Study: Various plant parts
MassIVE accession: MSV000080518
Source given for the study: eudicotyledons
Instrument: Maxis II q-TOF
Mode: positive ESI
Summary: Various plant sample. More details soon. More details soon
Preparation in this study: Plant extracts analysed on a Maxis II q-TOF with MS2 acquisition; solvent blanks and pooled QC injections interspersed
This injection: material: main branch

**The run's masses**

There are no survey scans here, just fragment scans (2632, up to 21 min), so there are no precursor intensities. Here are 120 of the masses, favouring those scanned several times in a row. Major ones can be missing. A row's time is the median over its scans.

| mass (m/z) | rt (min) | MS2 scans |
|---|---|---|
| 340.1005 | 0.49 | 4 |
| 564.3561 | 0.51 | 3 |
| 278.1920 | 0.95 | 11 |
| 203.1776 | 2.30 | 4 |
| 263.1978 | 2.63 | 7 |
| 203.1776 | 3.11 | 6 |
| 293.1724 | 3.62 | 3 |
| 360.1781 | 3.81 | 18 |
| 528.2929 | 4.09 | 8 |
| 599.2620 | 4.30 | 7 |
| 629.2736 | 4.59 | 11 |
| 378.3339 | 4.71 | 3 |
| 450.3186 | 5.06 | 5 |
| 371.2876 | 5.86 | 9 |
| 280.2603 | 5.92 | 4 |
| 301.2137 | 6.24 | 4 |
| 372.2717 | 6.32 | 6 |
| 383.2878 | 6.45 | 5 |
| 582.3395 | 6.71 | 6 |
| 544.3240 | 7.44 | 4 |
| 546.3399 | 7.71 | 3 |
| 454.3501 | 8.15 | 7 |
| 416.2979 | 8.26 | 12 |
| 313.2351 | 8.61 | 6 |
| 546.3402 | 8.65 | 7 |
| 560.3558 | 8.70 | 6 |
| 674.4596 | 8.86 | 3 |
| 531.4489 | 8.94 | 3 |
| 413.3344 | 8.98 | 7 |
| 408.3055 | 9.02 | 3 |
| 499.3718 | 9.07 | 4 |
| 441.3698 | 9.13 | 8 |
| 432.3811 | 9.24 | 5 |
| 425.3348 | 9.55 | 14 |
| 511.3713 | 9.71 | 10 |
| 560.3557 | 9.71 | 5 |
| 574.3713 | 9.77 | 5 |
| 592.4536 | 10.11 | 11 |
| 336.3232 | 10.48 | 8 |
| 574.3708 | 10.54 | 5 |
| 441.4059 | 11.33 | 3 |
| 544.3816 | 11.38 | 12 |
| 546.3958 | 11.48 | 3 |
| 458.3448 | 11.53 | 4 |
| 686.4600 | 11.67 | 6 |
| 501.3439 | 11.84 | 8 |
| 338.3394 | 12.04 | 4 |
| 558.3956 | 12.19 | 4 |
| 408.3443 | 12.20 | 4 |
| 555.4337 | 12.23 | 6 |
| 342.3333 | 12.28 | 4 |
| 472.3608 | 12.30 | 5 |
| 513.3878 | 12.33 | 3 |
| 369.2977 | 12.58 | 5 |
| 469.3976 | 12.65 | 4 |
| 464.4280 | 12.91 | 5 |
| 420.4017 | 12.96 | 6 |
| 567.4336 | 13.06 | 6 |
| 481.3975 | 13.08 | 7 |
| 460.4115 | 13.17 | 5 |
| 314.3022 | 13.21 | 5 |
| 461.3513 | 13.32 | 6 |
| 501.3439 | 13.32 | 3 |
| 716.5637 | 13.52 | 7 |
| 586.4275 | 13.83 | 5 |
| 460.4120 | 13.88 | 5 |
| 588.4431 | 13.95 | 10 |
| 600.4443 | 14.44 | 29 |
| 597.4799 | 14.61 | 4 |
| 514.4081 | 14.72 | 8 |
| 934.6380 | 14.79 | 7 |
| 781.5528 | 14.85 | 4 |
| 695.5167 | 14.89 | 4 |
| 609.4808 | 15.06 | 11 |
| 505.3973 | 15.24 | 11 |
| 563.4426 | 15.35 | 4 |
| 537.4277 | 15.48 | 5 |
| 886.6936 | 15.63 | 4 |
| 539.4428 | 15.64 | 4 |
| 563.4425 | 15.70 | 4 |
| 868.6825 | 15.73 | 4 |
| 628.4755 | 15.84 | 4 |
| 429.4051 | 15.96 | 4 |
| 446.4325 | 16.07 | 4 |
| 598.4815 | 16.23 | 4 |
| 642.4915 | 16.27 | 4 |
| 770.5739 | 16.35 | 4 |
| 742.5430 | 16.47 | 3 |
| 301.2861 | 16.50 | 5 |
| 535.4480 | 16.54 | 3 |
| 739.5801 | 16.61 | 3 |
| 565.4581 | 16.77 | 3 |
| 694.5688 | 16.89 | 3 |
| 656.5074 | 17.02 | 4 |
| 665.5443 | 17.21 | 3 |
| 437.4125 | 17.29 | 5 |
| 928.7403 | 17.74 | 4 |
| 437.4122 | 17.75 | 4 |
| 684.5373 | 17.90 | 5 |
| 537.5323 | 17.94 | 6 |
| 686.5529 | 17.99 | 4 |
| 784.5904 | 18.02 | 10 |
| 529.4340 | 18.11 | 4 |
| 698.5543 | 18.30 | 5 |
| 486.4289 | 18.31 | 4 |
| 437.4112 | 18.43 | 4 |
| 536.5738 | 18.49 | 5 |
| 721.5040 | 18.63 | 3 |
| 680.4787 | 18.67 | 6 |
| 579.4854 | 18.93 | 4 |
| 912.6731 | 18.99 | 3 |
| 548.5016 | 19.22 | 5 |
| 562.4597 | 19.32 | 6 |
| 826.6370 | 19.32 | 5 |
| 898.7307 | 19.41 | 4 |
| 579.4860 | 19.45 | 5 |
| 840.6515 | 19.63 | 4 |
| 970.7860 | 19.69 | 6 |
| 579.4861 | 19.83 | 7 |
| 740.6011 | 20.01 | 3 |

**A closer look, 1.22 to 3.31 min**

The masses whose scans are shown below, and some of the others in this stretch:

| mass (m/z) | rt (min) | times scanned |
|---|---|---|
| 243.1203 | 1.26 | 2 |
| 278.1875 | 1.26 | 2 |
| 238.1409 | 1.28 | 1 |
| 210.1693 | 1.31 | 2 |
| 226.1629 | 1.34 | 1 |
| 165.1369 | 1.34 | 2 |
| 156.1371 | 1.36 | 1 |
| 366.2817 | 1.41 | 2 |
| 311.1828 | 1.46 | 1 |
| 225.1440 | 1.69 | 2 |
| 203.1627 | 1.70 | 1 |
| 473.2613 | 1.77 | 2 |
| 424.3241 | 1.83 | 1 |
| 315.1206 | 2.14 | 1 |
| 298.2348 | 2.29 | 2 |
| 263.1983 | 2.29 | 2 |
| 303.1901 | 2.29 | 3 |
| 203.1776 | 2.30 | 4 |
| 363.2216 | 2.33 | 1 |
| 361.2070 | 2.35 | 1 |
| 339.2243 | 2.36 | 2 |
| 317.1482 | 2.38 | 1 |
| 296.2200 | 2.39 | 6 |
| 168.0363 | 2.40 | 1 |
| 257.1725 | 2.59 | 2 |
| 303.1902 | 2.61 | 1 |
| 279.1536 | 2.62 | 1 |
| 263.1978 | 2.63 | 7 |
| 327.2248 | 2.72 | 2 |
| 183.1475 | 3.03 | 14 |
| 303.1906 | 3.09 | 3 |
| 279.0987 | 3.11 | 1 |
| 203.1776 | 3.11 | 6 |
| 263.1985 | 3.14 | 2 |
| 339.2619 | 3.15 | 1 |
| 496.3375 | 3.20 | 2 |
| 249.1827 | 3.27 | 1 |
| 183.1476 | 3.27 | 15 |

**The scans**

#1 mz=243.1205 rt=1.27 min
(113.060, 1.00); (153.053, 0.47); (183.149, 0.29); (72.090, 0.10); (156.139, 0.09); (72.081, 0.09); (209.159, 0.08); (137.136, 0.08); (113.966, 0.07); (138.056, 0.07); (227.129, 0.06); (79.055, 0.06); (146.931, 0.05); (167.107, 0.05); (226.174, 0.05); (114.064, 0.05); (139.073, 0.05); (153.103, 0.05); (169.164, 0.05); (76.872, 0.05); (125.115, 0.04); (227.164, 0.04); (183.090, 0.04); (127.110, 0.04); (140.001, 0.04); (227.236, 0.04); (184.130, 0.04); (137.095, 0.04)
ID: Fragments with one fitting formula: 79.055 C6H7+, 72.081 C4H10N+. Ranked ion formulas (unconfirmed): C12H19O5+, score 0.10. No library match.

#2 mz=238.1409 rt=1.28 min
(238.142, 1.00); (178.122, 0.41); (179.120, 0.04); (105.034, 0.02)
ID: Best ion formula, uncertain: C13H20NO3+. This scan alone may not settle the call. Confidence 0.83.
Fragment ions:
  238.142 C13H20NO3+ (precursor)
  178.122 C11H16NO+ (loss of C2H4O2)

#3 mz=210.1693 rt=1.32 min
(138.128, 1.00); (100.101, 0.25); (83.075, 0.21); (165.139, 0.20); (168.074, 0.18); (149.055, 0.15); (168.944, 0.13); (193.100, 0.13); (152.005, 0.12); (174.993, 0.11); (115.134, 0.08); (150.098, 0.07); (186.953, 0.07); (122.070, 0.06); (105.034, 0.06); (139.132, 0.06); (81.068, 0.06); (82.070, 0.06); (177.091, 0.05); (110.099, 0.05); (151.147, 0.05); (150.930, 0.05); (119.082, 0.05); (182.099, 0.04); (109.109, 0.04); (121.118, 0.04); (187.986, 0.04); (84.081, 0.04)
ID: No confident formula. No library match.

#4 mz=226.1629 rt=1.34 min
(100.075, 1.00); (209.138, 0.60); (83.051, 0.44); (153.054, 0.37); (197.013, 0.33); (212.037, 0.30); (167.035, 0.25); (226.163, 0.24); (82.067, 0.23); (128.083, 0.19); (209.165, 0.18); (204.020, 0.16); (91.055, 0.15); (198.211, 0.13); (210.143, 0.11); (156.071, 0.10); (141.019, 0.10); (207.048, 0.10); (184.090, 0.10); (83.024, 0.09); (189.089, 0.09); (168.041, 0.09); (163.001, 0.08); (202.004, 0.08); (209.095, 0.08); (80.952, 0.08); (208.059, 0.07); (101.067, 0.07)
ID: Losses from the precursor: NH3 to 209.138. No confident formula. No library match.

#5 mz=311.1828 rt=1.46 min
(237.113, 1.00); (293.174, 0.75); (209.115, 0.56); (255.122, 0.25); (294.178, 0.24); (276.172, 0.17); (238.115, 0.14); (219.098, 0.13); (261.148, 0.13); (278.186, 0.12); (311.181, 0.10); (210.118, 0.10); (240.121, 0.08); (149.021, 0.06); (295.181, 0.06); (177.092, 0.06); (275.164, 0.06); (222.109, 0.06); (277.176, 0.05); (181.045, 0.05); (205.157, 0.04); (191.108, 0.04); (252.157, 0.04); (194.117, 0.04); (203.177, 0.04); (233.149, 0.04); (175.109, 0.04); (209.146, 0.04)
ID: Losses from the precursor: H2O to 293.174, C4H8 to 255.122. No confident formula. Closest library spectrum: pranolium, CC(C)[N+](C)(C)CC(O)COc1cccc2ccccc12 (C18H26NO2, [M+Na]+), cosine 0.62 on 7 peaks; too weak to name it.

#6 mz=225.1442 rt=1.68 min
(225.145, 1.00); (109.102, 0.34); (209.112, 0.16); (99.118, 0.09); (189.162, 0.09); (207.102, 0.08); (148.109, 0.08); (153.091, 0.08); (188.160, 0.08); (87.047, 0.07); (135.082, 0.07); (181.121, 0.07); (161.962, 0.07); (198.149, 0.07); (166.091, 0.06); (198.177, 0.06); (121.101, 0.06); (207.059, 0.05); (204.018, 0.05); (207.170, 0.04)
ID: Fragments with one fitting formula: 109.102 C8H13+, 99.118 C7H15+. No confident formula. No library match.

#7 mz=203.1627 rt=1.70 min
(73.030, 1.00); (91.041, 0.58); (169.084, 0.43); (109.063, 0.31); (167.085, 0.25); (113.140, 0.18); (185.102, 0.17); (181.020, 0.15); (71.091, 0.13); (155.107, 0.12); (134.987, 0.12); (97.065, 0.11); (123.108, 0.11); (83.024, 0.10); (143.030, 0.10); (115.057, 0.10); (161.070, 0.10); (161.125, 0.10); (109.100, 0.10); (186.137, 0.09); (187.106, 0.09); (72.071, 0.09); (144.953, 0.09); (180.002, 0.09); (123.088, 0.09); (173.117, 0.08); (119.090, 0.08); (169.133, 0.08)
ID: No confident formula. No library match.

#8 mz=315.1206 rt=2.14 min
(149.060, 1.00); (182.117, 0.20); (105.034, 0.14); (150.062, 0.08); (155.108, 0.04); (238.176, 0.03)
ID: Best ion formula, uncertain: C18H19O5+. This scan alone may not settle the call. Confidence 0.73.
Fragment ions:
  149.060 C9H9O2+
  105.034 C7H5O+

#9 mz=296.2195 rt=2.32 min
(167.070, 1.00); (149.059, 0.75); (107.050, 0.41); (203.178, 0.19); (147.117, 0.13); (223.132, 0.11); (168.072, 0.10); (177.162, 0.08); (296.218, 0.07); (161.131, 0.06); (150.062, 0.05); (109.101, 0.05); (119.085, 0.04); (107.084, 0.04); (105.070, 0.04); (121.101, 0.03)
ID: Best ion formula, uncertain: C17H30NO3+. Confidence 0.73.
Fragment ions:
  296.218 C17H30NO3+ (precursor)
  223.132 C13H19O3+ (loss of C4H11N)
  203.178 C15H23+ (loss of C2H7NO3)
  177.162 C13H21+
  167.070 C9H11O3+
  161.131 C12H17+
  149.059 C9H9O2+
  147.117 C11H15+
  119.085 C9H11+
  109.101 C8H13+
  107.050 C7H7O+

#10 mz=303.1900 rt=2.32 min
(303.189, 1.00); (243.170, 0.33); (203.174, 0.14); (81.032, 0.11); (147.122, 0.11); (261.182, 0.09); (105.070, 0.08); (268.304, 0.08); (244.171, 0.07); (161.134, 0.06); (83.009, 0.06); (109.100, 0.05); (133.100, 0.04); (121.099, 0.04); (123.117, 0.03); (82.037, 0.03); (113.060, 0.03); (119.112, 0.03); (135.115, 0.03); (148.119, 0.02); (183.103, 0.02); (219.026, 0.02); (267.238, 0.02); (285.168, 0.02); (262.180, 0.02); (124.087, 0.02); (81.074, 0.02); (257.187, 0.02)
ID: C17H28NaO3+; most likely C17H28O3 as [M+Na]+. No structure assigned. This ion alone may not settle the call. Confidence 0.85.
Fragment ions:
  303.189 C17H28NaO3+ (precursor)
  261.182 C15H26NaO2+ (loss of C2H2O)
  257.187 C16H26NaO+ (loss of CH2O2)
  243.170 C15H24NaO+ (loss of C2H4O2)
  183.103 C10H15O3+
  161.134 C12H17+
  123.117 C9H15+
  113.060 C6H9O2+
  105.070 C8H9+
  83.009 C2H4NaO2+

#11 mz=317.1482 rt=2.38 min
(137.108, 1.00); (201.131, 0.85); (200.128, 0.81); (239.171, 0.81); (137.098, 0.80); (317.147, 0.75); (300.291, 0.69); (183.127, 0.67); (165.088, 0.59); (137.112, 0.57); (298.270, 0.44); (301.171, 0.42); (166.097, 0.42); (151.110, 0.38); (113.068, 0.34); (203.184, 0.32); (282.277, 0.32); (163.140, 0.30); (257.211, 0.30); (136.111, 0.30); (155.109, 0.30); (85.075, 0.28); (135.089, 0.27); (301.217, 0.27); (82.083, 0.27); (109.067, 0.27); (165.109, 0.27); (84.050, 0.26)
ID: Fragments with one fitting formula: 137.108 C8H13N2+, 137.098 C9H13O+, 85.075 C4H9N2+. No confident formula. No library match.

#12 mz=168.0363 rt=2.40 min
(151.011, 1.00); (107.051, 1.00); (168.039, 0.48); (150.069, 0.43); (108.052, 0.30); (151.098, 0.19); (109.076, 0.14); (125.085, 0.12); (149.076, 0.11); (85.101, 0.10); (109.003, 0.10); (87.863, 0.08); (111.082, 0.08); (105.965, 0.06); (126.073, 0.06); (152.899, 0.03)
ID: No confident formula. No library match.

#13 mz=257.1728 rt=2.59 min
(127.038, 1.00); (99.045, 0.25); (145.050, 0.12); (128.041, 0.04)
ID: Best ion formula, uncertain: C14H25O4+. Confidence 0.67.
Fragment ions:
  145.050 C6H9O4+
  127.038 C6H7O3+
  99.045 C5H7O2+

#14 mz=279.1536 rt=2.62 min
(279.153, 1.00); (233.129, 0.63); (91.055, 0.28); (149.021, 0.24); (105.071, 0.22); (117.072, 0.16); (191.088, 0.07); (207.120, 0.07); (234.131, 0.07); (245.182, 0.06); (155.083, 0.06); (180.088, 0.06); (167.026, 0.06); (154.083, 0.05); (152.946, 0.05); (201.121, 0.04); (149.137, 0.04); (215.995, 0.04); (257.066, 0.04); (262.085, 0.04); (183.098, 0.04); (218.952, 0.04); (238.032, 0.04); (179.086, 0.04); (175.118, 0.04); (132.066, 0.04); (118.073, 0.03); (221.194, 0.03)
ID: Best ion formula, uncertain: C14H24NaO4+. This ion alone may not settle the call.

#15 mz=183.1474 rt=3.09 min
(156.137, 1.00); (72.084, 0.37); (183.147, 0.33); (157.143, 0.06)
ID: C10H19N2O+; most likely C10H18N2O as [M+H]+. No structure assigned. This scan alone may not settle the call. Confidence 0.92.
Fragment ions:
  183.147 C10H19N2O+ (precursor)
  156.137 C9H18NO+ (loss of HCN)
Structure candidates, most likely first:
  0.07 N-(1-cyano-2-methylpropyl)-3-methylbutanamide, CC(C)CC(=O)NC(C#N)C(C)C as [M+H]+
  0.04 Valrocemide, CCCC(CCC)C(=O)NCC(N)=O as [M+H-H2O]+
  0.03 N-(1-cyano-2-methylpropyl)-2,2-dimethylpropanamide, CC(C)C(C#N)NC(=O)C(C)(C)C as [M+H]+
  0.86 not listed

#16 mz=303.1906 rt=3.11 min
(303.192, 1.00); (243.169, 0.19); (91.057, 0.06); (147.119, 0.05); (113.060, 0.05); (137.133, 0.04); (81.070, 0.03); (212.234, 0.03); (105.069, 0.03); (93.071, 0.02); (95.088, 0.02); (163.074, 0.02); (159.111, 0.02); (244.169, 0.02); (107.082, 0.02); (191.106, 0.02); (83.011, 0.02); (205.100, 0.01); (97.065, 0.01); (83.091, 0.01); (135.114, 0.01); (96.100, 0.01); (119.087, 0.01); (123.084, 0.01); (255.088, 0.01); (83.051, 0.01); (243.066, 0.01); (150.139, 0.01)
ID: Losses from the precursor: C2H4O2 to 243.169. Fragments with one fitting formula: 137.133 C10H17+, 93.071 C7H9+, 83.051 C5H7O+. No confident formula. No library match.

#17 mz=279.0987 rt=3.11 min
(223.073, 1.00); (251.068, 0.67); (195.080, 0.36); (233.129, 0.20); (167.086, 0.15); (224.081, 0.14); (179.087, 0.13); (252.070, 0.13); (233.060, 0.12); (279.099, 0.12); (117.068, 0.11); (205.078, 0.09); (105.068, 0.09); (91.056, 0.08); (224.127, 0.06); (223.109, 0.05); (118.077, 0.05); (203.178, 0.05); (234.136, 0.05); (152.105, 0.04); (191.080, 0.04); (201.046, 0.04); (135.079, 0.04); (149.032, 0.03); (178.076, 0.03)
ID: Reads as calcium adduct ion (CaC9H21NO6+). Confidence 0.54.

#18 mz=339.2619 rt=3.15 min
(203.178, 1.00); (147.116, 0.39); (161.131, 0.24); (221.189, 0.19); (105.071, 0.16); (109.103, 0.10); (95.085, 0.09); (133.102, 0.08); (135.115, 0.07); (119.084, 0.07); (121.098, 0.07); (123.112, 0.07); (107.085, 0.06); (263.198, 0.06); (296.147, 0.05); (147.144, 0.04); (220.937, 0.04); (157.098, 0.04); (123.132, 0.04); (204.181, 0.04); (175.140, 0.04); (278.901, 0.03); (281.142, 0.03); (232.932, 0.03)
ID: Ranked ion formulas (unconfirmed): C19H35N2O3+, score 0.24. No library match.

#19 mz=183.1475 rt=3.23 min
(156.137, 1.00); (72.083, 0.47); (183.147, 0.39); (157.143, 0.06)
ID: C10H19N2O+; most likely C10H18N2O as [M+H]+. No structure assigned. This scan alone may not settle the call. Confidence 0.92.
Fragment ions:
  183.147 C10H19N2O+ (precursor)
  156.137 C9H18NO+ (loss of HCN)
Structure candidates, most likely first:
  0.07 N-(1-cyano-2-methylpropyl)-3-methylbutanamide, CC(C)CC(=O)NC(C#N)C(C)C as [M+H]+
  0.04 Valrocemide, CCCC(CCC)C(=O)NCC(N)=O as [M+H-H2O]+
  0.03 N-(1-cyano-2-methylpropyl)-2,2-dimethylpropanamide, CC(C)C(C#N)NC(=O)C(C)(C)C as [M+H]+
  0.86 not listed

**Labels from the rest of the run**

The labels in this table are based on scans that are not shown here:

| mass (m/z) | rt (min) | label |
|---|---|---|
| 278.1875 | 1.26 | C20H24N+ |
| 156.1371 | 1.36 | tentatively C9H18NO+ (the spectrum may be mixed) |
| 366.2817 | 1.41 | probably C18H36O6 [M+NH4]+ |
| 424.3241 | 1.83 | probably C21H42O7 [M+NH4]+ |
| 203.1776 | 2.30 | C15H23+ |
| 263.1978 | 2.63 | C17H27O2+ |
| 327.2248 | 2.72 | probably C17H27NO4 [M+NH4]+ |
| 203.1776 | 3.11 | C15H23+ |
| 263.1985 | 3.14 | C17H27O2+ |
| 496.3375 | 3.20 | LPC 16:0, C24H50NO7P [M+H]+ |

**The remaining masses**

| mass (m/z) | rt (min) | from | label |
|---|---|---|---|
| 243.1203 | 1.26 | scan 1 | unknown |
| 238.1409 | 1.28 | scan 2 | tentatively C13H20NO3+ |
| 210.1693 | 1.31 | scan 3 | unknown |
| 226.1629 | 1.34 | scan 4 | unknown |
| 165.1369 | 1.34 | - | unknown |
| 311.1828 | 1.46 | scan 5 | unknown |
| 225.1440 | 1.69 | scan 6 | unknown |
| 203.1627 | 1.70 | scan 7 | unknown |
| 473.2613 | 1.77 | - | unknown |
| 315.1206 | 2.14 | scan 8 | tentatively C18H19O5+ |
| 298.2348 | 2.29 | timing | probably [M+NH4]+ of the molecule that gives 303.1901 (C17H28O3) |
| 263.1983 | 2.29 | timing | probably [M+H-H2O]+ of the molecule that gives 303.1901 (C17H28O3) |
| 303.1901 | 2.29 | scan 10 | probably C17H28O3 [M+Na]+ |
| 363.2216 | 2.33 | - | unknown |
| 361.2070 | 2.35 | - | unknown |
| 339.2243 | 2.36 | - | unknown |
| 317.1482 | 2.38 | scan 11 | unknown |
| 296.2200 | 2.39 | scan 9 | tentatively C17H30NO3+ |
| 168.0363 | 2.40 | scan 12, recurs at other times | unknown (perhaps background, or a peak's tail) |
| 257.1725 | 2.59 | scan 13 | tentatively C14H25O4+ |
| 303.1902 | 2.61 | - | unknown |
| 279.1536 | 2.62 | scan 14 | tentatively C14H24NaO4+ |
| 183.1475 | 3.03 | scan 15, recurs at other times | probably C10H18N2O [M+H]+ (perhaps background, or a peak's tail) |
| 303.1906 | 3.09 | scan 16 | unknown |
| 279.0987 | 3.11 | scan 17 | probably a calcium adduct ion |
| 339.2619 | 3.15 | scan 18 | unknown |
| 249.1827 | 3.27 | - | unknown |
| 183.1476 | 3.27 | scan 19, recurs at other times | probably C10H18N2O [M+H]+ (perhaps background, or a peak's tail) |

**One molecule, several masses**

- At 2.29 min, 3 masses probably come from one molecule, C17H28O3: 303.1901 [M+Na]+, 298.2348 [M+NH4]+ and 263.1983 [M+H-H2O]+.